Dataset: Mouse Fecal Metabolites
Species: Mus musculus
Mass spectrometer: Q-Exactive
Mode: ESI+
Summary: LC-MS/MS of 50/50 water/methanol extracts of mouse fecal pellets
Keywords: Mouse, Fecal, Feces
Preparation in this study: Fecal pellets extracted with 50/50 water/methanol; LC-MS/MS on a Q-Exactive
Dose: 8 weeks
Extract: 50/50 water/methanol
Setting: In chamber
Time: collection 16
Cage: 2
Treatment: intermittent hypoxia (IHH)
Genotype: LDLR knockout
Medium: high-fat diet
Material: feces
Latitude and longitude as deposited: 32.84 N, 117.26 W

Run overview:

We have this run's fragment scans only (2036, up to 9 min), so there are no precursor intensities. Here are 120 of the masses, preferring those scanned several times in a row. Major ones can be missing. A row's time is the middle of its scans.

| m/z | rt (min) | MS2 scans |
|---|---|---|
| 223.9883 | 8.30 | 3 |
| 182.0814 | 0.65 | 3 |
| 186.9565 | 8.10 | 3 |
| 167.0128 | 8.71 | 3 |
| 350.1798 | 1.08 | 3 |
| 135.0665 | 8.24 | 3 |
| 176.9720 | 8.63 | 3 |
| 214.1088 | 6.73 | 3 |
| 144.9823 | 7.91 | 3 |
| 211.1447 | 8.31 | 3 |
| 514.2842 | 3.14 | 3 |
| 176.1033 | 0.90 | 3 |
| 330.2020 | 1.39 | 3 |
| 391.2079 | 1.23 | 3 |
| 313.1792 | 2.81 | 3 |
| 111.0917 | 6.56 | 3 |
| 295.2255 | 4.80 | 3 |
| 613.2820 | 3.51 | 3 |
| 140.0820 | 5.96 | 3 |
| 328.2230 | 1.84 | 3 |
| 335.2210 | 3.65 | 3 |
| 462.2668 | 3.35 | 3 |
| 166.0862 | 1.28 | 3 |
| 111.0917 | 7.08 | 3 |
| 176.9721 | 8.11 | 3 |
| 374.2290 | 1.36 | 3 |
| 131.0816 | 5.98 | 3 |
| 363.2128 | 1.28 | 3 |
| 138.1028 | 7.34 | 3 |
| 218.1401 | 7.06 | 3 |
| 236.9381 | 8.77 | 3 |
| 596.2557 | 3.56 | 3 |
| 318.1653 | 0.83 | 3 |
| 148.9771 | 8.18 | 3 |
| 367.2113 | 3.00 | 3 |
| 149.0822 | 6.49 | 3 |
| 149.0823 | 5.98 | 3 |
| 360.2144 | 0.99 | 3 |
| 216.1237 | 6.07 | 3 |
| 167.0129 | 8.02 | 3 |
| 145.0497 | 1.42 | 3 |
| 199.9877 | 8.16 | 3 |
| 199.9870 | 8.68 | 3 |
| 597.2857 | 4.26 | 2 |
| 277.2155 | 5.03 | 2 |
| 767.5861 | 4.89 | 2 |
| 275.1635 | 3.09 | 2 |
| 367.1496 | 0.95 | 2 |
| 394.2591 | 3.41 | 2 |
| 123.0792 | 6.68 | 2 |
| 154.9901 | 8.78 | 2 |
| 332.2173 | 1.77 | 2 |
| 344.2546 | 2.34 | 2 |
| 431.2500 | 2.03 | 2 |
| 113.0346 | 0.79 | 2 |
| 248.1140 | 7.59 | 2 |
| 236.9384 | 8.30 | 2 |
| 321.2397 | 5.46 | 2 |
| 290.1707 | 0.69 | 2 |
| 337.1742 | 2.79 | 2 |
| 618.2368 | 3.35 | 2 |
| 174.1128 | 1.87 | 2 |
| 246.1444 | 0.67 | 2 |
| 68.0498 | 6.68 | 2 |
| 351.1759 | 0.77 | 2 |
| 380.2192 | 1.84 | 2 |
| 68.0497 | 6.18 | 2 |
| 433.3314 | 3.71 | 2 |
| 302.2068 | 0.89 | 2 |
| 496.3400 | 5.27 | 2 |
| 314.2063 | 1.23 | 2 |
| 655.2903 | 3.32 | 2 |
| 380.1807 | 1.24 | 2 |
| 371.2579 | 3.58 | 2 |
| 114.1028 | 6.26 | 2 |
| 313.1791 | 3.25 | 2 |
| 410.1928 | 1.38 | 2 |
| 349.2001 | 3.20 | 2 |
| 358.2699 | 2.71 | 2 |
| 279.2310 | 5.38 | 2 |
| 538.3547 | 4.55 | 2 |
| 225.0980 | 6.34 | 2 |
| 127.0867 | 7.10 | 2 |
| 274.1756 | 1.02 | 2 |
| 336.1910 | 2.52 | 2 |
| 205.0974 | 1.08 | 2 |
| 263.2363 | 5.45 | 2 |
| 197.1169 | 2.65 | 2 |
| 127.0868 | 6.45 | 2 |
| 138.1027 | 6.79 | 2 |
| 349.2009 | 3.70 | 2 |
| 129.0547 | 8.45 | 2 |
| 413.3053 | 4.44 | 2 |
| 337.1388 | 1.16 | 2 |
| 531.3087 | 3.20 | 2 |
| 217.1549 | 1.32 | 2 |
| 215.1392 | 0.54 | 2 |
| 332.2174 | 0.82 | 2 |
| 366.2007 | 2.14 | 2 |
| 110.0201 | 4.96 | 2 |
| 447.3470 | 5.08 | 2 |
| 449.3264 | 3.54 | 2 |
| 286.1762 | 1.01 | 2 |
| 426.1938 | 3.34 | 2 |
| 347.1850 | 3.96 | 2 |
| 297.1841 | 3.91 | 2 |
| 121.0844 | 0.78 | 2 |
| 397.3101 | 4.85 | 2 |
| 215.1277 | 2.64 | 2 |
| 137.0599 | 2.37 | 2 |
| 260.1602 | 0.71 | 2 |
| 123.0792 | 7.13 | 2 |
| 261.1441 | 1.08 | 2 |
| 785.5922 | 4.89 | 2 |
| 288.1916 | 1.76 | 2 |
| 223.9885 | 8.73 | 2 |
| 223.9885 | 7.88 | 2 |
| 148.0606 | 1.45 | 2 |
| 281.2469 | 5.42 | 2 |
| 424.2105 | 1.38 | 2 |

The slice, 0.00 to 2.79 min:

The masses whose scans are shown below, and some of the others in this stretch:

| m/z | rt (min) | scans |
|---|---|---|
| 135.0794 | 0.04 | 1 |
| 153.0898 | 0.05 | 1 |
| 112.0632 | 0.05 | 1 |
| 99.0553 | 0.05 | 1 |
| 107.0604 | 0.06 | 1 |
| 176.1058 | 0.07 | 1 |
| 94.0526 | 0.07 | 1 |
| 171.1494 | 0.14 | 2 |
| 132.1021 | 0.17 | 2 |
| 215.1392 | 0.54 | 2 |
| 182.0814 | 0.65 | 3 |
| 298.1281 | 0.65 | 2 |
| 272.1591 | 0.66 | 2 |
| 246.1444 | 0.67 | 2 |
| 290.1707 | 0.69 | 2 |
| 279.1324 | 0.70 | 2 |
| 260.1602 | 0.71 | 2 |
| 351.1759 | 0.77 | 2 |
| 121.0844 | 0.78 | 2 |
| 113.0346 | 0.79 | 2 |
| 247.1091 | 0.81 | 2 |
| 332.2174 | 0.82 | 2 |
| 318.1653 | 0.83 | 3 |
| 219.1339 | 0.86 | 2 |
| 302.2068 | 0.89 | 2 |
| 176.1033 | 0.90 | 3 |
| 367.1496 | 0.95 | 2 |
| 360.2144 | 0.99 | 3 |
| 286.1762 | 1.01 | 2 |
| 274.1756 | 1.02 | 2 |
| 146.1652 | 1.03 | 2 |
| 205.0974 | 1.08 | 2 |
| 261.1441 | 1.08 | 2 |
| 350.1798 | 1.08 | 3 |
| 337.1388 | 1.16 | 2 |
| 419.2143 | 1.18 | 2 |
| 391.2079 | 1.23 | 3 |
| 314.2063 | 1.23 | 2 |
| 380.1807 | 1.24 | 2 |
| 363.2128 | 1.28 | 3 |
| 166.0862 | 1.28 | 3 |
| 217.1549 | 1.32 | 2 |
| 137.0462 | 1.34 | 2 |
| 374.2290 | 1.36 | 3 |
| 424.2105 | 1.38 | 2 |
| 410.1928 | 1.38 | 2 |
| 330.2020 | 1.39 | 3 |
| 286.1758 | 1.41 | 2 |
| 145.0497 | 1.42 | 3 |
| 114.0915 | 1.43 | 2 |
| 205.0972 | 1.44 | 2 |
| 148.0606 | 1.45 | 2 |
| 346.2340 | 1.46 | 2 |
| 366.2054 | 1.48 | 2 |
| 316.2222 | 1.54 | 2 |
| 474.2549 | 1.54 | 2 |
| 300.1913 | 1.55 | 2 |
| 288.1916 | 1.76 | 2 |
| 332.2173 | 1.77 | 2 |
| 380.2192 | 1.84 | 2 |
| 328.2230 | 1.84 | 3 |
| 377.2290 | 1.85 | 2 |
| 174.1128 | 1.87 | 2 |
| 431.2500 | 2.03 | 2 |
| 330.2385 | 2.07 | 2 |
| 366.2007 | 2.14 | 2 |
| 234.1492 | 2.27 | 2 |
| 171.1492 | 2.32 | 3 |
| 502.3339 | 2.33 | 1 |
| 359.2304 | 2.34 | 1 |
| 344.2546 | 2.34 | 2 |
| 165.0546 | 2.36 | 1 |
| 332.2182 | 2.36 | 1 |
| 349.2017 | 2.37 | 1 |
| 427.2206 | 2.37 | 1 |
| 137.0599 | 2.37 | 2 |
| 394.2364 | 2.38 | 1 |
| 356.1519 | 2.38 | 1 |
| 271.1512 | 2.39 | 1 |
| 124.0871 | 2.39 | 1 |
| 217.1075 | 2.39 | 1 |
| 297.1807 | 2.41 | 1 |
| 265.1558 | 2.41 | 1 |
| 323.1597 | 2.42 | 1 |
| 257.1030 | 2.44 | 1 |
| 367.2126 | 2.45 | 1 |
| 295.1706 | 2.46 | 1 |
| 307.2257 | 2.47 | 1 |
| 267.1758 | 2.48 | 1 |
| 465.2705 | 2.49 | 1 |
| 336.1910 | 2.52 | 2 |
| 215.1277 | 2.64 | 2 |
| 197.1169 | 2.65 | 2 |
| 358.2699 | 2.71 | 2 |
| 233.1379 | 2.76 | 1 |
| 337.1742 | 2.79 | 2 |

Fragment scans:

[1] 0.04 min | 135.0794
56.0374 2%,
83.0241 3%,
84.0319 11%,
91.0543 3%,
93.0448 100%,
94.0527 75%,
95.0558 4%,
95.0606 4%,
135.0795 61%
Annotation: Best ion formula, uncertain: C9H11O+. A better scan would help confirm this. Some main peaks are unassigned, so the spectrum may be mixed.

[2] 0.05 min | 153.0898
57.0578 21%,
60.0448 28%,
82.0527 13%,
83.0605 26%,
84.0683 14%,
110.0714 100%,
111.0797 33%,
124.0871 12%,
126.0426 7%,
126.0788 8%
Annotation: Best ion formula, uncertain: C9H13O2+.

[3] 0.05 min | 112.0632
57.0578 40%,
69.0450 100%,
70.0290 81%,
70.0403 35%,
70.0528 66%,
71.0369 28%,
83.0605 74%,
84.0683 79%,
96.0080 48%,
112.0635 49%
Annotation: Losses from the precursor: CO to 84.0683, C2H2O to 70.0528. By mass alone: 83.0605 C4H7N2+, 70.0290 C3H4NO+, 69.0450 C3H5N2+.

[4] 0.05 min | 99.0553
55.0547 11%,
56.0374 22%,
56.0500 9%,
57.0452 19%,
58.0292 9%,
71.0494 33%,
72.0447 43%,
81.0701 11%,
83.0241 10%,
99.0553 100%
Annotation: Ion C4H7N2O+, likely [M+H]+ of C4H6N2O; structure open.
Peak formulas, by exact mass: 56.0500 = C3H6N+ | 57.0452 = C2H5N2+ | 58.0292 = C2H4NO+ | 72.0447 = C3H6NO+ | 83.0241 = C3H3N2O+ | 99.0553 = C4H7N2O+ precursor

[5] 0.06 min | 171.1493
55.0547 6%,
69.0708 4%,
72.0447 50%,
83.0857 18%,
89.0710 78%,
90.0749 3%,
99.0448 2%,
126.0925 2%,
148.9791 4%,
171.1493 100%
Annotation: Ion C9H19N2O+, likely [M+H]+ of C9H18N2O; structure open.
Peak formulas, by exact mass: 55.0547 = C4H7+ | 69.0708 = C5H9+ | 72.0447 = C3H6NO+ | 83.0857 = C6H11+ | 89.0710 = C3H9N2O+ | 171.1493 = C9H19N2O+ precursor
Chance of each structure for C9H18N2O [M+H]+: 3-Cyclohexyl-1,1-dimethylurea, CN(C)C(=O)NC1CCCCC1 14% | other 86%

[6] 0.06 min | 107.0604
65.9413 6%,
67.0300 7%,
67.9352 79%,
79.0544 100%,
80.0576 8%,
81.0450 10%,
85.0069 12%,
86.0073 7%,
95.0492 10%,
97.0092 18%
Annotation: Best ion formula, uncertain: C6H7N2+.

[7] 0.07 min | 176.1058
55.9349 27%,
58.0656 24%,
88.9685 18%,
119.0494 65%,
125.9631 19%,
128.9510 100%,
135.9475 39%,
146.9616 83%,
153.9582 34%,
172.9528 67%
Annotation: By mass alone: 58.0656 C3H8N+.

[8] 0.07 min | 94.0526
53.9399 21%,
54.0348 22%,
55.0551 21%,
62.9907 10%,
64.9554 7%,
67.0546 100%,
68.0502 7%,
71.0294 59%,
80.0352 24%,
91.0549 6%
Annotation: By mass alone: 54.0348 C3H4N+.

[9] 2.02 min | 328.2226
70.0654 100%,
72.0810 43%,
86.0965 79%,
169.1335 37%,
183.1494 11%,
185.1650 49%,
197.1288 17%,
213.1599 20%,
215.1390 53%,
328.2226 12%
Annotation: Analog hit: diprotin A | CCC(C)C(N)C(=O)N1CCCC1C(=O)NC(C(=O)O)C(C)CC | [M+H]+ | delta -14.0157 | -CH2. Formula C16H29N3O4, [M+H]+. Treat the relationship as a lead only.
Peak formulas, by exact mass: 70.0654 = C4H8N+ | 72.0810 = C4H10N+ | 86.0965 = C5H12N+ | 169.1335 = C9H17N2O+ | 183.1494 = C10H19N2O+ | 197.1288 = C10H17N2O2+ | 215.1390 = C10H19N2O3+ | 328.2226 = C16H30N3O4+ precursor

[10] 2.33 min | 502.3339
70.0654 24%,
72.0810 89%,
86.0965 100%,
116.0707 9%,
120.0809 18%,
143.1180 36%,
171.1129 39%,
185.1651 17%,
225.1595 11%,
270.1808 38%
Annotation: By mass alone: 120.0809 C8H10N+, 116.0707 C5H10NO2+, 86.0965 C5H12N+, 72.0810 C4H10N+, 70.0654 C4H8N+. Often a marker: 120.0809 (phenylalanine immonium), 86.0965 (leucine or isoleucine immonium), 70.0654 (proline immonium); isomers are possible.

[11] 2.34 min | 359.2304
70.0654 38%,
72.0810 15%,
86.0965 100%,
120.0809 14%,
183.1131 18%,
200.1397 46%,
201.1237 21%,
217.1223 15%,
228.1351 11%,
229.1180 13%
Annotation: Tentatively Asn-Leu-Ile, CCC(C)C(NC(=O)C(CC(C)C)NC(=O)C(N)CC(N)=O)C(=O)O or a related isomer (C16H30N4O5, [M+H]+). Likely class: Polypeptides.
Peak formulas, by exact mass: 70.0654 = C4H8N+ | 72.0810 = C4H10N+ | 86.0965 = C5H12N+ | 120.0809 = C8H10N+ | 183.1131 = C9H15N2O2+ | 200.1397 = C9H18N3O2+ | 201.1237 = C9H17N2O3+ | 217.1223 = C14H17O2+ | 228.1351 = C10H18N3O3+ | 229.1180 = C10H17N2O4+

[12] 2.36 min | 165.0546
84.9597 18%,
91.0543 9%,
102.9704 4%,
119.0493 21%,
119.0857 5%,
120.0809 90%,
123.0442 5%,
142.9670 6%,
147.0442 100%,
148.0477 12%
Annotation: Losses from the precursor: H2O to 147.0442, CH2O2 to 119.0493. By mass alone: 91.0543 C7H7+.

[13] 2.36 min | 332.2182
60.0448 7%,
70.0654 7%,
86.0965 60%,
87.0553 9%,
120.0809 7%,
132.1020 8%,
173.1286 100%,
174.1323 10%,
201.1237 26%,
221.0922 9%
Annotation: Tentatively Ser-Ile-Leu, CCC(C)C(NC(=O)C(N)CO)C(=O)NC(CC(C)C)C(=O)O or a related isomer (C15H29N3O5, [M+H]+). Likely class: Carboxylic acids and derivatives.
Peak formulas, by exact mass: 60.0448 = C2H6NO+ | 70.0654 = C4H8N+ | 86.0965 = C5H12N+ | 87.0553 = C3H7N2O+ | 120.0809 = C8H10N+ | 132.1020 = C6H14NO2+ | 173.1286 = C8H17N2O2+ | 201.1237 = C9H17N2O3+

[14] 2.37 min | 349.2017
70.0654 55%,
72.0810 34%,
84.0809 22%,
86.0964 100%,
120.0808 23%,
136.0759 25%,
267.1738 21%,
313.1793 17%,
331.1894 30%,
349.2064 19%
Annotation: Formula candidates: C21H25N4O+, score 0.43. Losses from the precursor: 2 H2O to 313.1793. By mass alone: 120.0808 C8H10N+, 86.0964 C5H12N+, 84.0809 C5H10N+, 72.0810 C4H10N+, 70.0654 C4H8N+. Often a marker: 120.0808 (phenylalanine immonium), 86.0964 (leucine or isoleucine immonium), 84.0809 (lysine or pipecolate immonium); isomers are possible.

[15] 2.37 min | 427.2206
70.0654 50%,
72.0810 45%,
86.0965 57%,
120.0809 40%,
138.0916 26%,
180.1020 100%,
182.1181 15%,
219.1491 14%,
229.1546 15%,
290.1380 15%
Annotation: Best ion formula, uncertain: C24H31N2O5+. A better scan would help confirm this.
Peak formulas, by exact mass: 70.0654 = C4H8N+ | 72.0810 = C4H10N+ | 86.0965 = C5H12N+ | 120.0809 = C8H10N+ | 138.0916 = C8H12NO+ | 180.1020 = C10H14NO2+ | 182.1181 = C10H16NO2+ | 219.1491 = C13H19N2O+ | 229.1546 = C11H21N2O3+ | 290.1380 = C16H20NO4+

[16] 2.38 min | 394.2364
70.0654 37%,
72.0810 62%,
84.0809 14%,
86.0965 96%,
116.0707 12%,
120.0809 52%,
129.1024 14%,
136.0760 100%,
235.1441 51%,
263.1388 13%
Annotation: Ion C20H32N3O5+, likely [M+H]+ of C20H31N3O5; structure open.
Peak formulas, by exact mass: 70.0654 = C4H8N+ | 72.0810 = C4H10N+ | 84.0809 = C5H10N+ | 86.0965 = C5H12N+ | 116.0707 = C5H10NO2+ | 120.0809 = C8H10N+ | 129.1024 = C6H13N2O+ | 136.0760 = C8H10NO+ | 235.1441 = C13H19N2O2+ | 263.1388 = C14H19N2O3+

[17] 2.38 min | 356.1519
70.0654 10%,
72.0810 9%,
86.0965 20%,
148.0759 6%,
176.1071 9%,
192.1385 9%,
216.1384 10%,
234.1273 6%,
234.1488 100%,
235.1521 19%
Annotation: Formula candidates: C17H26NO5S+, score 0.39. By mass alone: 86.0965 C5H12N+, 72.0810 C4H10N+, 70.0654 C4H8N+. Often a marker: 86.0965 (leucine or isoleucine immonium); isomers are possible.

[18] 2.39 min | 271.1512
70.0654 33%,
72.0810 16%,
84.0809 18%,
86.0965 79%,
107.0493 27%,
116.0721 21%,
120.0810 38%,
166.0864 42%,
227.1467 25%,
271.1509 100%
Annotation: By mass alone: 120.0810 C8H10N+, 86.0965 C5H12N+, 84.0809 C5H10N+, 72.0810 C4H10N+, 70.0654 C4H8N+. Often a marker: 120.0810 (phenylalanine immonium), 86.0965 (leucine or isoleucine immonium), 84.0809 (lysine or pipecolate immonium); isomers are possible.

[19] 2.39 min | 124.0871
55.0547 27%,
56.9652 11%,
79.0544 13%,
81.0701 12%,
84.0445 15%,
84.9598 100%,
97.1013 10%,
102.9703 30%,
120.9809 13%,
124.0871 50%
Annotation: Best ion formula, uncertain: C6H10N3+.

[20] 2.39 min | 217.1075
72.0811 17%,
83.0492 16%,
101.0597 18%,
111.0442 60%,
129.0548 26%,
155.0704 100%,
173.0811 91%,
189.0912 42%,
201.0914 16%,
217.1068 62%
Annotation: Tentatively Lactone G (AA-DEG), O=C1CCCCC(=O)OCCOCCO1 (C10H16O5, [M+H]+).
Peak formulas, by exact mass: 83.0492 = C5H7O+ | 101.0597 = C5H9O2+ | 111.0442 = C6H7O2+ | 129.0548 = C6H9O3+ | 155.0704 = C8H11O3+ | 173.0811 = C8H13O4+ | 217.1068 = C10H17O5+ precursor
Chance of each structure for C10H16O5 [M+H]+: Lactone G (AA-DEG), O=C1CCCCC(=O)OCCOCCO1 53% | other 47%

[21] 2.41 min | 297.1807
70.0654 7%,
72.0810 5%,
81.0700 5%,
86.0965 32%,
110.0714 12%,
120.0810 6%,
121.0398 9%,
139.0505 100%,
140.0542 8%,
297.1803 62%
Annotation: Best ion formula, uncertain: C15H25N2O4+. This ion alone may not settle the call.
Peak formulas, by exact mass: 70.0654 = C4H8N+ | 72.0810 = C4H10N+ | 81.0700 = C6H9+ | 86.0965 = C5H12N+ | 120.0810 = C8H10N+ | 121.0398 = C6H5N2O+ | 139.0505 = C6H7N2O2+ | 297.1803 = C15H25N2O4+ precursor

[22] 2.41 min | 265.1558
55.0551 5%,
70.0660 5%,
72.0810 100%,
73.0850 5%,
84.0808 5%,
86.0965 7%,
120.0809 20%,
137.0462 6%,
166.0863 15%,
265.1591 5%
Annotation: [M+H]+ of C14H20N2O3. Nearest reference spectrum Valylphenylalanine, CC(C)C(N)C(=O)NC(Cc1ccccc1)C(=O)O; the fit is partial, so an isomer is as likely. Compound class: Carboxylic acids and derivatives.
Peak formulas, by exact mass: 55.0551 = C4H7+ | 70.0660 = C4H8N+ | 72.0810 = C4H10N+ | 84.0808 = C5H10N+ | 86.0965 = C5H12N+ | 120.0809 = C8H10N+ | 166.0863 = C9H12NO2+

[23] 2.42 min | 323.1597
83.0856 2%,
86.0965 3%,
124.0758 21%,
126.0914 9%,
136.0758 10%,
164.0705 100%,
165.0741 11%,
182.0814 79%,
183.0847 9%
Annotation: Best ion formula, uncertain: C16H23N2O5+.
Peak formulas, by exact mass: 124.0758 = C7H10NO+ | 126.0914 = C7H12NO+ | 136.0758 = C8H10NO+ | 164.0705 = C9H10NO2+ | 182.0814 = C9H12NO3+

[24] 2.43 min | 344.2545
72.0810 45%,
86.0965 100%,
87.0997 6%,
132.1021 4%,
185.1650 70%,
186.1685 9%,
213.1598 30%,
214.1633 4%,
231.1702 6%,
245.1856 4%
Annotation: Ion C17H34N3O4+, likely [M+H]+ of C17H33N3O4; structure open. Likely class: Polypeptides.
Peak formulas, by exact mass: 72.0810 = C4H10N+ | 86.0965 = C5H12N+ | 132.1021 = C6H14NO2+ | 185.1650 = C10H21N2O+ | 213.1598 = C11H21N2O2+ | 231.1702 = C11H23N2O3+ | 245.1856 = C12H25N2O3+
Chance of each structure for C17H33N3O4 [M+H]+: Val-Ile-Ile, CCC(C)C(NC(=O)C(NC(=O)C(N)C(C)C)C(C)CC)C(=O)O 6% | Val-Ile-Leu, CCC(C)C(NC(=O)C(N)C(C)C)C(=O)NC(CC(C)C)C(=O)O 4% | Val-Leu-Ile, CCC(C)C(NC(=O)C(CC(C)C)NC(=O)C(N)C(C)C)C(=O)O 3% | other 87%

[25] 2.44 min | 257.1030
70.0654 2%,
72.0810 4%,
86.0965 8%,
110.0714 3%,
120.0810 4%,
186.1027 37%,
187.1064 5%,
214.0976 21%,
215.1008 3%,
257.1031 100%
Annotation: [M+H]+ of C13H12N4O2, probably Lumiflavin, Cc1cc2nc3c(O)nc(=O)nc-3n(C)c2cc1C. Likely class: Pteridines and derivatives.
Peak formulas, by exact mass: 70.0654 = C4H8N+ | 110.0714 = C5H8N3+ | 120.0810 = C8H10N+ | 186.1027 = C11H12N3+ | 214.0976 = C12H12N3O+ | 257.1031 = C13H13N4O2+ precursor
Chance of each structure for C13H12N4O2 [M+H]+: Lumiflavin, Cc1cc2nc3c(O)nc(=O)nc-3n(C)c2cc1C 80% | other 20%

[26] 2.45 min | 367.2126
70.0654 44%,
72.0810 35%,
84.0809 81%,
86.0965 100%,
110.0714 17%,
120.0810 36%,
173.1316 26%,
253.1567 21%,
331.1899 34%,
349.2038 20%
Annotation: Formula candidates: C21H27N4O2+, score 0.64. Top candidate: [M+H]+ of C21H26N4O2. If C21H27N4O2+: peaks explained: 349.2038 C21H25N4O+, 331.1899 C21H23N4+, 173.1316 C13H17+, 120.0810 C8H10N+, 110.0714 C5H8N3+, 86.0965 C5H12N+, 84.0809 C5H10N+, 72.0810 C4H10N+, 70.0654 C4H8N+. Losses from the precursor: H2O to 349.2038, 2 H2O to 331.1899.

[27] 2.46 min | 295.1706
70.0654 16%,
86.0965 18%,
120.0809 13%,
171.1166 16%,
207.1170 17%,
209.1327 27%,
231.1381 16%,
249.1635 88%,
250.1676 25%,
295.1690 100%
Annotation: By mass alone: 171.1166 C13H15+, 120.0809 C8H10N+, 86.0965 C5H12N+, 70.0654 C4H8N+. Often a marker: 120.0809 (phenylalanine immonium), 86.0965 (leucine or isoleucine immonium), 70.0654 (proline immonium); isomers are possible.

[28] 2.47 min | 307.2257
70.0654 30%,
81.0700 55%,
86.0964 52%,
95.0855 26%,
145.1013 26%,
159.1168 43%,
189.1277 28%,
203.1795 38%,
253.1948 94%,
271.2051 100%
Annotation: Losses from the precursor: 2 H2O to 271.2051, 3 H2O to 253.1948. By mass alone: 159.1168 C12H15+, 145.1013 C11H13+, 95.0855 C7H11+, 86.0964 C5H12N+, 81.0700 C6H9+, 70.0654 C4H8N+. Often a marker: 86.0964 (leucine or isoleucine immonium), 70.0654 (proline immonium); isomers are possible.

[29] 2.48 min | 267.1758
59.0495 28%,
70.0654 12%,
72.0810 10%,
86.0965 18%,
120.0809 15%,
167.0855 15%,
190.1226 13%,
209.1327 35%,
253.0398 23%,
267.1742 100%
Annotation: By mass alone: 72.0810 C4H10N+, 59.0495 C3H7O+.

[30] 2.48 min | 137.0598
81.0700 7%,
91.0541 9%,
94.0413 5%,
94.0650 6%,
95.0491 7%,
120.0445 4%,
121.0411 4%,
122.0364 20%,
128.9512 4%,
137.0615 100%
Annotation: Formula candidates: C8H9O2+, score 0.91. Top candidate: [M+H]+ of C8H8O2. If C8H9O2+: fragments: 95.0491 C6H7O+, 91.0541 C7H7+, 81.0700 C6H9+. Losses from the precursor: C2H2O to 95.0491, CH2O2 to 91.0541.

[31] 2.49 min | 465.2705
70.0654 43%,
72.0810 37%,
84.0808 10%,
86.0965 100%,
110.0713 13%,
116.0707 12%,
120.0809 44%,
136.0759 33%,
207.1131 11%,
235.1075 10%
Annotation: Best ion formula, uncertain: C23H37N4O6+.
Peak formulas, by exact mass: 70.0654 = C4H8N+ | 72.0810 = C4H10N+ | 84.0808 = C5H10N+ | 86.0965 = C5H12N+ | 110.0713 = C5H8N3+ | 116.0707 = C5H10NO2+ | 120.0809 = C8H10N+ | 136.0759 = C8H10NO+ | 207.1131 = C11H15N2O2+ | 235.1075 = C12H15N2O3+

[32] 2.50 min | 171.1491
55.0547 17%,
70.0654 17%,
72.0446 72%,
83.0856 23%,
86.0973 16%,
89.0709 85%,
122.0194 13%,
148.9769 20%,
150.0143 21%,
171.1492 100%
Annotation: Tentatively 3-Cyclohexyl-1,1-dimethylurea, CN(C)C(=O)NC1CCCCC1 (C9H18N2O, [M+H]+).
Peak formulas, by exact mass: 55.0547 = C4H7+ | 70.0654 = C4H8N+ | 72.0446 = C3H6NO+ | 83.0856 = C6H11+ | 86.0973 = C5H12N+ | 89.0709 = C3H9N2O+ | 171.1492 = C9H19N2O+ precursor
Chance of each structure for C9H18N2O [M+H]+: 3-Cyclohexyl-1,1-dimethylurea, CN(C)C(=O)NC1CCCCC1 61% | other 39%

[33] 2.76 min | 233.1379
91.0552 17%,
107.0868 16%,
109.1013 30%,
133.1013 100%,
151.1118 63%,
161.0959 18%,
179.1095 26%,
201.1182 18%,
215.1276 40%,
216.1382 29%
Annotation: Ion C11H21O5+, likely [M+H]+ of C11H20O5; structure open.
Peak formulas, by exact mass: 91.0552 = C7H7+ | 107.0868 = C8H11+ | 109.1013 = C8H13+ | 133.1013 = C10H13+ | 151.1118 = C10H15O+ | 161.0959 = C11H13O+ | 215.1276 = C11H19O4+
Chance of each structure for C11H20O5 [M+H]+: 3-hydroxyundecanedioic acid, O=C(O)CCCCCCCC(O)CC(=O)O 45% | other 55%

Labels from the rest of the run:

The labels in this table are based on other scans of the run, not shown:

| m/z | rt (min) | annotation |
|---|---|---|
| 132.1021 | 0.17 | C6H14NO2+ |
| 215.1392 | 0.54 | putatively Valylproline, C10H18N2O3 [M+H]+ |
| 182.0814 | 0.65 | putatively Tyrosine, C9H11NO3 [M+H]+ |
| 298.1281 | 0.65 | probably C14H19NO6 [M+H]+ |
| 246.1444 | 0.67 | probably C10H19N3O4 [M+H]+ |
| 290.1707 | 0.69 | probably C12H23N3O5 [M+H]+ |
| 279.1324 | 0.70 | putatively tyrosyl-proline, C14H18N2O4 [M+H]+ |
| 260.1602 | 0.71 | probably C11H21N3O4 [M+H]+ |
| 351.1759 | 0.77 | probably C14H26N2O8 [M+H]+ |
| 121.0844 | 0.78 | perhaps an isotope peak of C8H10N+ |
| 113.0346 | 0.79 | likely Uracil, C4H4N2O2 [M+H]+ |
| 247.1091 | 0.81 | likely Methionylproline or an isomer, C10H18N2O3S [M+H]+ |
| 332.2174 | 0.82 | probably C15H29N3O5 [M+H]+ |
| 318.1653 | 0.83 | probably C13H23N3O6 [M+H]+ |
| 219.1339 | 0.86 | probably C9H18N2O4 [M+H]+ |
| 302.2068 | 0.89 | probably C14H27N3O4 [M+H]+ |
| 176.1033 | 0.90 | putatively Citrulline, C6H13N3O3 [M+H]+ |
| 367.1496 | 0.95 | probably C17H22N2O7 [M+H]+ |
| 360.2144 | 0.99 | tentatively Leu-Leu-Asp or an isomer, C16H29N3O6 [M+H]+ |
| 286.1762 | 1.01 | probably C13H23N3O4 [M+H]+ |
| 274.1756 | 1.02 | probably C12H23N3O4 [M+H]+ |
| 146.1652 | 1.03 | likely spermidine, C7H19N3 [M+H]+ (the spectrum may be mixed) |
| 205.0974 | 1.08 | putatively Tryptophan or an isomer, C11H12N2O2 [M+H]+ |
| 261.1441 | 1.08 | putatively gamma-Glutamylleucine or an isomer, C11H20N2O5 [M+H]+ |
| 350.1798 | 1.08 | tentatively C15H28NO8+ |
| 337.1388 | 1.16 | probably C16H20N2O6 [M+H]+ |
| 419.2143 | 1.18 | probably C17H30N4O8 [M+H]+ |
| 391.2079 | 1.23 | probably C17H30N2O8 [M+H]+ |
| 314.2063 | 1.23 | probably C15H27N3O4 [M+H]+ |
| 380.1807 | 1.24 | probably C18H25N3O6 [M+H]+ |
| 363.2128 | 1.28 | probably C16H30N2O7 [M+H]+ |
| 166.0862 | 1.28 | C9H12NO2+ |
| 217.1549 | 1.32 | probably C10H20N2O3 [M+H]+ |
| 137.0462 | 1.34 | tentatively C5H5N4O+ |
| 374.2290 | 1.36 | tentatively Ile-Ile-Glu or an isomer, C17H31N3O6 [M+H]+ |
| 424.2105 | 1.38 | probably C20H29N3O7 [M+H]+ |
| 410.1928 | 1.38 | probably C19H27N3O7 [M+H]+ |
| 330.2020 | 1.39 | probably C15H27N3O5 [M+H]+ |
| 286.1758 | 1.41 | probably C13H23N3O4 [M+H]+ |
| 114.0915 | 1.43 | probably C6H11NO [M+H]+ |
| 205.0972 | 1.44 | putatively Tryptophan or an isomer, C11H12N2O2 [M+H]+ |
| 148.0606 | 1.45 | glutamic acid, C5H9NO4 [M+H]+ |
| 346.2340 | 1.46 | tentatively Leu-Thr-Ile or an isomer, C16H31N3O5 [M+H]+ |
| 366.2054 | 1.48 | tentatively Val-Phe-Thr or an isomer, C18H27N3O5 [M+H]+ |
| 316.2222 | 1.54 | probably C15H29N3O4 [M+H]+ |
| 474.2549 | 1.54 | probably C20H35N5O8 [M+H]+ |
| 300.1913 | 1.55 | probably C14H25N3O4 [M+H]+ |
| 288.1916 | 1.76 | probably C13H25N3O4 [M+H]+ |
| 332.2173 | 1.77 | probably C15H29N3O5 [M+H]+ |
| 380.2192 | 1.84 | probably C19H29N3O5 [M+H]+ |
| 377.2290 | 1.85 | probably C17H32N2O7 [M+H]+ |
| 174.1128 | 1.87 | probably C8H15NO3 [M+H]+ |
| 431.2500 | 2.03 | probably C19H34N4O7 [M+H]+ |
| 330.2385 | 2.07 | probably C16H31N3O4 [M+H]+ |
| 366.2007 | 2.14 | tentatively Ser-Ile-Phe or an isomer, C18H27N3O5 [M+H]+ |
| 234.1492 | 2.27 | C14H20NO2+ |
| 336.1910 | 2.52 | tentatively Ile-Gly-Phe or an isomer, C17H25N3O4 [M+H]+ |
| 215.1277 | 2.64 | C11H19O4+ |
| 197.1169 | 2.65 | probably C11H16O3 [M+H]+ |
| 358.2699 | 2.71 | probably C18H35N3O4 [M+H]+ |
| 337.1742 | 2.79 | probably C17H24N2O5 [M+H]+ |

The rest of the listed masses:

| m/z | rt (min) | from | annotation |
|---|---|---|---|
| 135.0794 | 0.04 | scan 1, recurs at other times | tentatively C9H11O+ (the spectrum may be mixed) (perhaps background, or a peak's tail) |
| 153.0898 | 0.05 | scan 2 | tentatively C9H13O2+ |
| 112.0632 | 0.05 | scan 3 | unknown |
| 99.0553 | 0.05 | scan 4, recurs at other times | probably C4H6N2O [M+H]+ (perhaps background, or a peak's tail) |
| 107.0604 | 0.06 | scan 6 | tentatively C6H7N2+ |
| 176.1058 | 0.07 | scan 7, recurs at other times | unknown (perhaps background, or a peak's tail) |
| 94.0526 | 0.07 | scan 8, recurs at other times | unknown (perhaps background, or a peak's tail) |
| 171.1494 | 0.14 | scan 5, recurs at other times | probably C9H18N2O [M+H]+ (perhaps background, or a peak's tail) |
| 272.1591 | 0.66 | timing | probably [M+H-H2O]+ of the molecule that gives 290.1707 (C12H23N3O5) |
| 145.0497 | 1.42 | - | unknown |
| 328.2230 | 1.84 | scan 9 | probably C16H29N3O4 [M+H]+ |
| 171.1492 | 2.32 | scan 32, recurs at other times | tentatively 3-Cyclohexyl-1,1-dimethylurea, C9H18N2O [M+H]+ (perhaps background, or a peak's tail) |
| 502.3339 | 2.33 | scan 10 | unknown |
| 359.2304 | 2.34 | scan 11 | tentatively Asn-Leu-Ile or an isomer, C16H30N4O5 [M+H]+ |
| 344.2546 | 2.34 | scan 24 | probably C17H33N3O4 [M+H]+ |
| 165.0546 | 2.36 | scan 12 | unknown |
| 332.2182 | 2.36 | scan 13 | tentatively Ser-Ile-Leu or an isomer, C15H29N3O5 [M+H]+ |
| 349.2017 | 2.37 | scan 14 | unknown |
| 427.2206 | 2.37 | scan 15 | tentatively C24H31N2O5+ |
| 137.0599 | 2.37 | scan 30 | unknown |
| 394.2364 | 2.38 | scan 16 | probably C20H31N3O5 [M+H]+ |
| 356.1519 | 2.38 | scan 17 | unknown |
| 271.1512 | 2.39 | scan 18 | unknown |
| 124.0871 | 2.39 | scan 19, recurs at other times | tentatively C6H10N3+ (perhaps background, or a peak's tail) |
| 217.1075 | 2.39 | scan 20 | tentatively Lactone G (AA-DEG), C10H16O5 [M+H]+, usually a lab contaminant |
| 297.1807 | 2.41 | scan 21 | tentatively C15H25N2O4+ |
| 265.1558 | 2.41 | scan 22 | tentatively Valylphenylalanine or an isomer, C14H20N2O3 [M+H]+ |
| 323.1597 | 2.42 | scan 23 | tentatively C16H23N2O5+ |
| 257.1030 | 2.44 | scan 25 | likely Lumiflavin, C13H12N4O2 [M+H]+ |
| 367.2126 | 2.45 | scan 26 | unknown |
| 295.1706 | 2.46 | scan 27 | unknown |
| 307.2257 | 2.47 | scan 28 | unknown |
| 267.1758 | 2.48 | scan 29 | unknown |
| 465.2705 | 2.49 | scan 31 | tentatively C23H37N4O6+ |
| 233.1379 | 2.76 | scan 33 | probably C11H20O5 [M+H]+ |

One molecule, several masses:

- At 0.69 min, 2 masses probably come from one molecule, C12H23N3O5: 290.1707 [M+H]+ and 272.1591 [M+H-H2O]+.